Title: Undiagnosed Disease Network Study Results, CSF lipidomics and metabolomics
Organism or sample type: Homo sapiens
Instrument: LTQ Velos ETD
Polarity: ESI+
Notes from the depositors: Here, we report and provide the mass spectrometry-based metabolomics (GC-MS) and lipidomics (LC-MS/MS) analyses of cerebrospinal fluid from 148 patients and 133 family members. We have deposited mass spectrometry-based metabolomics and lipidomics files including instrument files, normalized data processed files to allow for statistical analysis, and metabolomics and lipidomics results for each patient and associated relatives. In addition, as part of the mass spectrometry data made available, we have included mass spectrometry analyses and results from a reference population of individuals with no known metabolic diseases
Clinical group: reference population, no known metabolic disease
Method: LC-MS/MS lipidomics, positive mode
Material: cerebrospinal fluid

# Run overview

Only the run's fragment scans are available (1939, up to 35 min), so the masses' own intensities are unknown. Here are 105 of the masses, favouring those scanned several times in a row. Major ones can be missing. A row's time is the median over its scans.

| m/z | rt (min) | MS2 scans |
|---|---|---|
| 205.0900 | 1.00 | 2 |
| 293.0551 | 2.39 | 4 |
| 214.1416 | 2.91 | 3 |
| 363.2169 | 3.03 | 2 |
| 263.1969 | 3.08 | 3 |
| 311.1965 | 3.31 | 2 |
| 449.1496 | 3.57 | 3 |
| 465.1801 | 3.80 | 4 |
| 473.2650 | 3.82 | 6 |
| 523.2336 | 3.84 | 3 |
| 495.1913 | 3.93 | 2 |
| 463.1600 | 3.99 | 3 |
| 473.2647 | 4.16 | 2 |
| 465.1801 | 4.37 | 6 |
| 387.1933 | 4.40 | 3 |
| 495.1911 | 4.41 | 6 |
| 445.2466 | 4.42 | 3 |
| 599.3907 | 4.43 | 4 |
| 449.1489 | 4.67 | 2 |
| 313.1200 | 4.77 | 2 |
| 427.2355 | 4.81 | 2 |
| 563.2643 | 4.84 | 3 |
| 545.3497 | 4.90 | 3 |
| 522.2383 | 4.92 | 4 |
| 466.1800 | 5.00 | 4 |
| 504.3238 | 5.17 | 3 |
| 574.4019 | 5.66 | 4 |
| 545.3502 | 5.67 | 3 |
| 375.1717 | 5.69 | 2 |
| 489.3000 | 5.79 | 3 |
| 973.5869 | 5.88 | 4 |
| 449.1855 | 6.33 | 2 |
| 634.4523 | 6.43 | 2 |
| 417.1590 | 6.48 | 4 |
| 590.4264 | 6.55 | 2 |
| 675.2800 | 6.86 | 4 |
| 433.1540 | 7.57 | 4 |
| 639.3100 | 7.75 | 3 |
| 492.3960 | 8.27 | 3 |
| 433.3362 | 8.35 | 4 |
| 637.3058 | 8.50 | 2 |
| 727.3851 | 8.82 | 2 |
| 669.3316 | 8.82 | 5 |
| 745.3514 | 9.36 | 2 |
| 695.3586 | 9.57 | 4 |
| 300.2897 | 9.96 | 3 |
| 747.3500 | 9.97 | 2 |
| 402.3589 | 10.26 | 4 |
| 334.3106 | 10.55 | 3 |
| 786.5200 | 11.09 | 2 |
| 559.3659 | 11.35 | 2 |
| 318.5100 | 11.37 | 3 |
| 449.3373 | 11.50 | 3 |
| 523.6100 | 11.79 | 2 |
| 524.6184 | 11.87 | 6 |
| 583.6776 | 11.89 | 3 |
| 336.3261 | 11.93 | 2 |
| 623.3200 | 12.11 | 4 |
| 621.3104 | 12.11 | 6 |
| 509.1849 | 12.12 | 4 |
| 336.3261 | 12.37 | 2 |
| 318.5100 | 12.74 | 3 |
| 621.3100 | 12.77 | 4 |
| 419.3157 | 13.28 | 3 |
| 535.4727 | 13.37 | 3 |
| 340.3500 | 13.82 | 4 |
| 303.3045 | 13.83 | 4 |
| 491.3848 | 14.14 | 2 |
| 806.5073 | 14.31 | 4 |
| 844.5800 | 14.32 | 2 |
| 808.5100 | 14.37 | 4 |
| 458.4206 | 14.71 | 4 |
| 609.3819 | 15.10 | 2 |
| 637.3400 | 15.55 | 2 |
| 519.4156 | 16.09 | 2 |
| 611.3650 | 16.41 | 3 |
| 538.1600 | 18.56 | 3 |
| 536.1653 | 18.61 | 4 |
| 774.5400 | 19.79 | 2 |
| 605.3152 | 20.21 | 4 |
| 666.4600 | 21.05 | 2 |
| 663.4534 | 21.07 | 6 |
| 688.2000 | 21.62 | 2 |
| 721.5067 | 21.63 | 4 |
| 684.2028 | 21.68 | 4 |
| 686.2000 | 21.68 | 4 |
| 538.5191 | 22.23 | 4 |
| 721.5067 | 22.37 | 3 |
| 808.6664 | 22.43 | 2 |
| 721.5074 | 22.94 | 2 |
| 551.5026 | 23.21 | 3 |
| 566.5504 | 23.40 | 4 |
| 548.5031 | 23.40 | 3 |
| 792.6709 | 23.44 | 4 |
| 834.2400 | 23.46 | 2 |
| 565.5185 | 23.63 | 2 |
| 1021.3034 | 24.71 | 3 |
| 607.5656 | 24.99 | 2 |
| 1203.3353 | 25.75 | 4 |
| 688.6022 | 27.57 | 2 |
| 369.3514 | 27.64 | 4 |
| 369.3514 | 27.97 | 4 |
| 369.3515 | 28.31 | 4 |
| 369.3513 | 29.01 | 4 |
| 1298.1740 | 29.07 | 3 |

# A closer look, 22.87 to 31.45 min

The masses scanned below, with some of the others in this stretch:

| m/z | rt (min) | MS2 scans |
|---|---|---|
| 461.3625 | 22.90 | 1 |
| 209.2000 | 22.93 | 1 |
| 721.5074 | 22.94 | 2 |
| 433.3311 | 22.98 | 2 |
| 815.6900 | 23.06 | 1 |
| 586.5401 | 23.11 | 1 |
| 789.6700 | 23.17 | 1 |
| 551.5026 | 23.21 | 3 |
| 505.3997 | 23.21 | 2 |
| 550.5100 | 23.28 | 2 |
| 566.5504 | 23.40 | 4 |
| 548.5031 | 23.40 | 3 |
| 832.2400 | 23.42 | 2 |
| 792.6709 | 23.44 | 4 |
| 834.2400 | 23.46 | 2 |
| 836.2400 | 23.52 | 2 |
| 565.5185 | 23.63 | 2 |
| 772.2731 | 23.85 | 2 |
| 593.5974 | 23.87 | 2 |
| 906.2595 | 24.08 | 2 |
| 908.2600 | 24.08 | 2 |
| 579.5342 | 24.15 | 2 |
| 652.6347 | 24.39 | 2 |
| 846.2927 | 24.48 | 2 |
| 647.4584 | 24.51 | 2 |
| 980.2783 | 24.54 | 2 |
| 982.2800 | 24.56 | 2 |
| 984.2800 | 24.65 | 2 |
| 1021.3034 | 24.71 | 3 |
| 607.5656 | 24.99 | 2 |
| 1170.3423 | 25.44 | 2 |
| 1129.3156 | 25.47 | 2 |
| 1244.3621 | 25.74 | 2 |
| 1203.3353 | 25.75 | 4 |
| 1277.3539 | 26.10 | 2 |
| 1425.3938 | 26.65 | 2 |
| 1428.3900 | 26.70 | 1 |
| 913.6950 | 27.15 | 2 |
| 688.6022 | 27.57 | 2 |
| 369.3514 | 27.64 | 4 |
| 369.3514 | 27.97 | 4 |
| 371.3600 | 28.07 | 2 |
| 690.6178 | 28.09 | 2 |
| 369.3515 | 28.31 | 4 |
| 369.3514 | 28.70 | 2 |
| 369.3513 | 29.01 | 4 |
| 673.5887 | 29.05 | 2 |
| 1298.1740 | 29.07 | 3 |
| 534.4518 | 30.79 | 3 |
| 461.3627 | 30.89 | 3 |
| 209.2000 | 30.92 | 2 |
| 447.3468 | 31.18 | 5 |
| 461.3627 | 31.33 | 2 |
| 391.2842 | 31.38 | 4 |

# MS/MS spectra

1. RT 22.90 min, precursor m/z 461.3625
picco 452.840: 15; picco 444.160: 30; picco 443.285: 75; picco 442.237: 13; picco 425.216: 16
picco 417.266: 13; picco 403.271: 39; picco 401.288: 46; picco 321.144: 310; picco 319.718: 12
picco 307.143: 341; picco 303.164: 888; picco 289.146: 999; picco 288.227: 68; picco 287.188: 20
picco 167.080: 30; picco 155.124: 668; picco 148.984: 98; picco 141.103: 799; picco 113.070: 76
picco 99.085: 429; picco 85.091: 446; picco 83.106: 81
The ion is C29H49O4+. This scan alone may not settle the call. Some main peaks are unassigned, so the spectrum may be mixed.

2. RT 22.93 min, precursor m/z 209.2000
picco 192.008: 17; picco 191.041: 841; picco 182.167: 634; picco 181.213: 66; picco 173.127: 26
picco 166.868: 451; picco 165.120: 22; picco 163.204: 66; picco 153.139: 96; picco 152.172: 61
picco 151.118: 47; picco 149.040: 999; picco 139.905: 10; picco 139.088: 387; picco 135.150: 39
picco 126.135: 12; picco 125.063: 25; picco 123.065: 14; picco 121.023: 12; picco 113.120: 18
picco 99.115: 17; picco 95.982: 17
Reads as siloxane background ion. This scan alone may not settle the call.

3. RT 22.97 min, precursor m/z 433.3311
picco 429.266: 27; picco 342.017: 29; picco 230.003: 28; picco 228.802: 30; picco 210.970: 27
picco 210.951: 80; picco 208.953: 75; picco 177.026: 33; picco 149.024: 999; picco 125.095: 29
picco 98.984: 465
Best ion formula, uncertain: C27H45O4+.
Possible structures for C27H44O4 [M+H]+ (probability):
2-O-decyl 1-O-nonyl benzene-1,2-dicarboxylate, CCCCCCCCCCOC(=O)c1ccccc1C(=O)OCCCCCCCCC: 0.16
other: 0.84

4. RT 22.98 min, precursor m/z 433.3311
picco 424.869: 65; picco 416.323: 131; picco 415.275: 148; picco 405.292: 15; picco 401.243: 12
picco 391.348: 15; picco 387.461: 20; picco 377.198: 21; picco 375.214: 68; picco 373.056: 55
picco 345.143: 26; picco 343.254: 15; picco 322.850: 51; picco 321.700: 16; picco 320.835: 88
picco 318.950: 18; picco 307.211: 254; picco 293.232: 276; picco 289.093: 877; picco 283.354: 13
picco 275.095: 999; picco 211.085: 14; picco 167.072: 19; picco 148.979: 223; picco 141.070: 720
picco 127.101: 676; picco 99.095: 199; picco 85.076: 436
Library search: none. No confident formula. Small ions: 141.070 C11H9+, 85.076 C4H9N2+.

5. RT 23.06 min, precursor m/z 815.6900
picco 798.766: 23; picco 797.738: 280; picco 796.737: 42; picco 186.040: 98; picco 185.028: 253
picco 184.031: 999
A weak lead: SM 42:2;O2, C47H93N2O6P, [M+H]+. What was isolated is the M+2 isotope of that ion.

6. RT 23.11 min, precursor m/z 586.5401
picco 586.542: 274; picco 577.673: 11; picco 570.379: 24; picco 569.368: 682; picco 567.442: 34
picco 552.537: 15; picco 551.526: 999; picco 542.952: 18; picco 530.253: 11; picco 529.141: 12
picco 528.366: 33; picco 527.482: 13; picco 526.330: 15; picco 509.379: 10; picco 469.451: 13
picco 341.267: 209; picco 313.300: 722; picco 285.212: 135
Best ion formula, uncertain: C35H72NO5+.

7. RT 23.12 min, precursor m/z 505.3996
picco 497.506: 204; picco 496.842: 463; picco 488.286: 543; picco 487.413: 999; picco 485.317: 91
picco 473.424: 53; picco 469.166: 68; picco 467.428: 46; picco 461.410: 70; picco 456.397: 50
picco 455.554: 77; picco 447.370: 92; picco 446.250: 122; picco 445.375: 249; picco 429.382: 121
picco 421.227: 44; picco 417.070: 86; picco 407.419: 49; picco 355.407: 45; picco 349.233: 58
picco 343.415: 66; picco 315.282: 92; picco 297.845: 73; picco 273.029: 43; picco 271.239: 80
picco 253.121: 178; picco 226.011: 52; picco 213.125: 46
Best ion formula, uncertain: C30H53N2O4+. This scan alone may not settle the call.

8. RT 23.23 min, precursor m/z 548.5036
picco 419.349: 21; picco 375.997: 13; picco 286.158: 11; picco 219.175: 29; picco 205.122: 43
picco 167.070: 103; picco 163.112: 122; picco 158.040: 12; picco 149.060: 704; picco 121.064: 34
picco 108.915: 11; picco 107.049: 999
Fragment formulas: 163.112 C11H15O+, 149.060 C9H9O2+, 107.049 C7H7O+. [M+NH4]+ of C35H62O3; probably Irganox 1076, CCCCCCCCCCCCCCCCCCOC(=O)CCc1cc(C(C)(C)C)c(O)c(C(C)(C)C)c1 or a near isomer. Likely class: Fatty Acyls.

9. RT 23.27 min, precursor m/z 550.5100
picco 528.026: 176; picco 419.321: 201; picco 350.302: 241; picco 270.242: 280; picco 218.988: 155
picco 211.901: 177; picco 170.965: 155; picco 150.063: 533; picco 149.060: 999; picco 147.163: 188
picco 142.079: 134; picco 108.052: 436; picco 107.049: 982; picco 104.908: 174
The ion is C35H66NO3+. What was isolated is the M+2 isotope of that ion.

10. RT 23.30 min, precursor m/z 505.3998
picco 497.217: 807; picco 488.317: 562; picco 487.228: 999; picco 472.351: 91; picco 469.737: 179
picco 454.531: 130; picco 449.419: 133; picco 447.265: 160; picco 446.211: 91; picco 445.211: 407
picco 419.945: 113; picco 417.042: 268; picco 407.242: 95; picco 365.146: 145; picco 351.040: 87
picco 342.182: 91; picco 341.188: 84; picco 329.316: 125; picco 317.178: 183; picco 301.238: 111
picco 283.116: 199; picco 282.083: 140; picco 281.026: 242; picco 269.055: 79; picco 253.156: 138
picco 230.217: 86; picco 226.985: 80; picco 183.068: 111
Best ion formula, uncertain: C30H53N2O4+. This scan alone may not settle the call. Some main peaks are unassigned, so the spectrum may be mixed.

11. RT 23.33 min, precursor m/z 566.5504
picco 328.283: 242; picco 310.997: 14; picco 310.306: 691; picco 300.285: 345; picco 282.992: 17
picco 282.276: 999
Best ion formula, uncertain: C36H72NO3+. This scan alone may not settle the call. Some main peaks are unassigned, so the spectrum may be mixed.

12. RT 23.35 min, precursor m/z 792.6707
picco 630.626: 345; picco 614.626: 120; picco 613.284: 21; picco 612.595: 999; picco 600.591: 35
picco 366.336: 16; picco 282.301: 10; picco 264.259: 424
Fragments: 614.626 C42H80NO+, 612.595 C38H78NO4+. A weak lead: HexCer 42:2;O2, C48H91NO8, [M+H-H2O]+.

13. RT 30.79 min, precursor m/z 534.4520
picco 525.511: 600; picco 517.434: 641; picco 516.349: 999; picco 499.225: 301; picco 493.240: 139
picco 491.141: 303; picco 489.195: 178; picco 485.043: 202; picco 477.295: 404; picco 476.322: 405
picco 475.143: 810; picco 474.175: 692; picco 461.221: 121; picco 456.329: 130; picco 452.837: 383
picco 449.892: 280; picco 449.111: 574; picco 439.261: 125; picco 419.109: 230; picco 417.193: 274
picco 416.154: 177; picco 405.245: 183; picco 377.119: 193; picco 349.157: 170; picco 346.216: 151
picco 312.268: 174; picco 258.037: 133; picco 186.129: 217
Best ion formula, uncertain: C33H60NO4+. This scan alone may not settle the call.

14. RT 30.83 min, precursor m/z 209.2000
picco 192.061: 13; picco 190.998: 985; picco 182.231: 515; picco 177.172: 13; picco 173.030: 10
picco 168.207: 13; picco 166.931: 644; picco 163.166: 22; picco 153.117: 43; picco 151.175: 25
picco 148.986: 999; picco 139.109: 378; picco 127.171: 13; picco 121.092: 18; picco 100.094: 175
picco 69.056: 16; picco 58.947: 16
Reads as siloxane background ion. This scan alone may not settle the call.

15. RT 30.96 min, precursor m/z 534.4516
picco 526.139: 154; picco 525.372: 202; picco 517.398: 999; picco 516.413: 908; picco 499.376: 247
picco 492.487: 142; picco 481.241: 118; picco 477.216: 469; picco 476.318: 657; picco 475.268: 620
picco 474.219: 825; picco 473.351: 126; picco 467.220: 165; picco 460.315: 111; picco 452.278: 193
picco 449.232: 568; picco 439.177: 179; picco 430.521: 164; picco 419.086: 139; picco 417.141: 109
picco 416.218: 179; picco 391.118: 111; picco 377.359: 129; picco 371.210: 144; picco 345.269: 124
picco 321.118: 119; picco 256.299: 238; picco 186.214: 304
Best ion formula, uncertain: C33H60NO4+. This scan alone may not settle the call.

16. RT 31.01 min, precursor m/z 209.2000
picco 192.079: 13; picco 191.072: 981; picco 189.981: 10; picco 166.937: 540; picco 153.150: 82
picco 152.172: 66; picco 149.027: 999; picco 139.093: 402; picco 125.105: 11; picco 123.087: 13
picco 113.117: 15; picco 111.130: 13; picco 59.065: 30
Reads as siloxane background ion. This scan alone may not settle the call.

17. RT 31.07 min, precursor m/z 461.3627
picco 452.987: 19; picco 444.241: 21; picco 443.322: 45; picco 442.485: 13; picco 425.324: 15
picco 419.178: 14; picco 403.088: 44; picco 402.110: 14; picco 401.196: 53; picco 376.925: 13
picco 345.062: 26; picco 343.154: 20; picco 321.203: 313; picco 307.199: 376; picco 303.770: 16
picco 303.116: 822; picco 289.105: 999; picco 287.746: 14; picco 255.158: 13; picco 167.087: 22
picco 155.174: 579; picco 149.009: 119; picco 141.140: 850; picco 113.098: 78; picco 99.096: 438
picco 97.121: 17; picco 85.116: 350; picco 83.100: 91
Best ion formula, uncertain: C29H49O4+. Another ion of the same compound would help confirm this. Some main peaks are unassigned, so the spectrum may be mixed.

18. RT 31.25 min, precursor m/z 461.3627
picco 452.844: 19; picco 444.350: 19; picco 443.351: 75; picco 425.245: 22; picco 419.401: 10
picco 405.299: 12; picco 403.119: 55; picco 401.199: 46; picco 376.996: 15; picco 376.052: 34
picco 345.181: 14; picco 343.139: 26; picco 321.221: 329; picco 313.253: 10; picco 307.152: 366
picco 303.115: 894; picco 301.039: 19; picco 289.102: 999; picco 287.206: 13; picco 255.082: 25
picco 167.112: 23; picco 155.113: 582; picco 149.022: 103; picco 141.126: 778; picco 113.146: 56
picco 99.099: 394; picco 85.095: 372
Best ion formula, uncertain: C29H49O4+. Another ion of the same compound would help confirm this. Some main peaks are unassigned, so the spectrum may be mixed.

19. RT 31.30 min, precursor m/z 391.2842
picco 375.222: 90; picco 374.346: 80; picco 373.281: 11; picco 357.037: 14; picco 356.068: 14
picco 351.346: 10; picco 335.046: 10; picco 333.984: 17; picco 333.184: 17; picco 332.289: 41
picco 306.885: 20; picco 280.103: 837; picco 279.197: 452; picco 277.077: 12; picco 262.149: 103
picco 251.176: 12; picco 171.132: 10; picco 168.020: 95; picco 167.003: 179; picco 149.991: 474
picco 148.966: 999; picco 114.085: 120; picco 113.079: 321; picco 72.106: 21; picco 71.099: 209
Best ion formula, uncertain: C24H39O4+. Some main peaks are unassigned, so the spectrum may be mixed.

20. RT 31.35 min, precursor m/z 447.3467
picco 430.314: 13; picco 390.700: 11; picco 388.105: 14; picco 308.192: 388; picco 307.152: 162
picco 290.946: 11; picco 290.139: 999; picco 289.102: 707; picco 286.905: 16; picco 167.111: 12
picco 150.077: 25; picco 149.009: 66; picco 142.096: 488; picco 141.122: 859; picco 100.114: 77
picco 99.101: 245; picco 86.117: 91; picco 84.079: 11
Best ion formula, uncertain: C28H47O4+. This scan alone may not settle the call. Some main peaks are unassigned, so the spectrum may be mixed.

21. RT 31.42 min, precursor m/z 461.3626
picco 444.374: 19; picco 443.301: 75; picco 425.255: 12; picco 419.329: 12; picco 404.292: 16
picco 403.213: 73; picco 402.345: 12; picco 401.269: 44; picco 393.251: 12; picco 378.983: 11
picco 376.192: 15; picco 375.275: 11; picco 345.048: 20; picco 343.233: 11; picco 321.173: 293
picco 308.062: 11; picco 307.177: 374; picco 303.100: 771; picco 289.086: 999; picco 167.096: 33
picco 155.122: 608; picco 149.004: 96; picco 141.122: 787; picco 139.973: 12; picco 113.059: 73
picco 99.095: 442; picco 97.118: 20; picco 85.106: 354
Best ion formula, uncertain: C29H49O4+. Another ion of the same compound would help confirm this. Some main peaks are unassigned, so the spectrum may be mixed.

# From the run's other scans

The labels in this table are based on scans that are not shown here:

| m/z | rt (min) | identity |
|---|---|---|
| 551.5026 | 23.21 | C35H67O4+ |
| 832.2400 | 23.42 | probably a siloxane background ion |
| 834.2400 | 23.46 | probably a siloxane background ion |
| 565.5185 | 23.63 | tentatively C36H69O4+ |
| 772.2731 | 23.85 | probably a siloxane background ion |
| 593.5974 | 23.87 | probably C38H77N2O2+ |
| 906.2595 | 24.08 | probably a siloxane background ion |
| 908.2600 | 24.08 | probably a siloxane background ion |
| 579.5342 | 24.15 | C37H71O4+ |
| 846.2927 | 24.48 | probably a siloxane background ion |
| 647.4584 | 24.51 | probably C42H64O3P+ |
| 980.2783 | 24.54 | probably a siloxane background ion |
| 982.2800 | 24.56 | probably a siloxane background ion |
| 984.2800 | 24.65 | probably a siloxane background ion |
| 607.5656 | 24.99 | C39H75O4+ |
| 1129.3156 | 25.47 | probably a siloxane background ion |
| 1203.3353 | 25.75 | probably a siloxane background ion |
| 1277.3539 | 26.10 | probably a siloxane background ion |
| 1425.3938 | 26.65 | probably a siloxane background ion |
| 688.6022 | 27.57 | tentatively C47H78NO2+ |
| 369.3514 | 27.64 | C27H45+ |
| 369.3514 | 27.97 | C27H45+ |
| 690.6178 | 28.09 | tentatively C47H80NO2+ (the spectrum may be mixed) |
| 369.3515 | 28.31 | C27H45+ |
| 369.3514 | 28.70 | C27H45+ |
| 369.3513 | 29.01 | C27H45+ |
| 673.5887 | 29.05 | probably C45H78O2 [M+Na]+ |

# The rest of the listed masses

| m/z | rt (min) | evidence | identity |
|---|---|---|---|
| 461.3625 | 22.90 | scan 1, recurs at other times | probably C29H49O4+ (the spectrum may be mixed) (perhaps background, or a peak's tail) |
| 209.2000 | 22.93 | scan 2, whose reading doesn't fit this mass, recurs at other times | unknown (perhaps background, or a peak's tail) |
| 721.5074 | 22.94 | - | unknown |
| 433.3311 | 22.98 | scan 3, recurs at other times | tentatively C27H45O4+ (perhaps background, or a peak's tail) |
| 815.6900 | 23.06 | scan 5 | perhaps an isotope peak of C47H94N2O6P+ |
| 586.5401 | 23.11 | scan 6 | tentatively C35H72NO5+ |
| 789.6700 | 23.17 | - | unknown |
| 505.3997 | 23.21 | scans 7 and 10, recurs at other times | tentatively C30H53N2O4+ (perhaps background, or a peak's tail) |
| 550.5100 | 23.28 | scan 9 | perhaps an isotope peak of C35H66NO3+ |
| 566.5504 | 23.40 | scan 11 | tentatively C36H72NO3+ (the spectrum may be mixed) |
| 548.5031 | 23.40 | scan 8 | likely Irganox 1076 or an isomer, C35H62O3 [M+NH4]+, usually a lab contaminant |
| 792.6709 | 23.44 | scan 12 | tentatively HexCer 42:2;O2, C48H91NO8 [M+H-H2O]+ |
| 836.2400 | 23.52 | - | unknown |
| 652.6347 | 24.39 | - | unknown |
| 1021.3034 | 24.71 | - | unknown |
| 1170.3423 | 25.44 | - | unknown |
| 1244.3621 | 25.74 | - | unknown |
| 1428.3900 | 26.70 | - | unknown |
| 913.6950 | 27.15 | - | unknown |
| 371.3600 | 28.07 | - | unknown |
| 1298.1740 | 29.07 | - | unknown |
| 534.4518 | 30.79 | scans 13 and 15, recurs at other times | tentatively C33H60NO4+ (perhaps background, or a peak's tail) |
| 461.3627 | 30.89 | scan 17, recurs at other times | tentatively C29H49O4+ (the spectrum may be mixed) (perhaps background, or a peak's tail) |
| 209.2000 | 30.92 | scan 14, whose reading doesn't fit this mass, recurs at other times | unknown (perhaps background, or a peak's tail) |
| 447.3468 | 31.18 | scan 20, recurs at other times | tentatively C28H47O4+ (the spectrum may be mixed) (perhaps background, or a peak's tail) |
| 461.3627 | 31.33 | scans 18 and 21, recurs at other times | tentatively C29H49O4+ (the spectrum may be mixed) (perhaps background, or a peak's tail) |
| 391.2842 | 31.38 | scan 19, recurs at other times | tentatively C24H39O4+ (the spectrum may be mixed) (perhaps background, or a peak's tail) |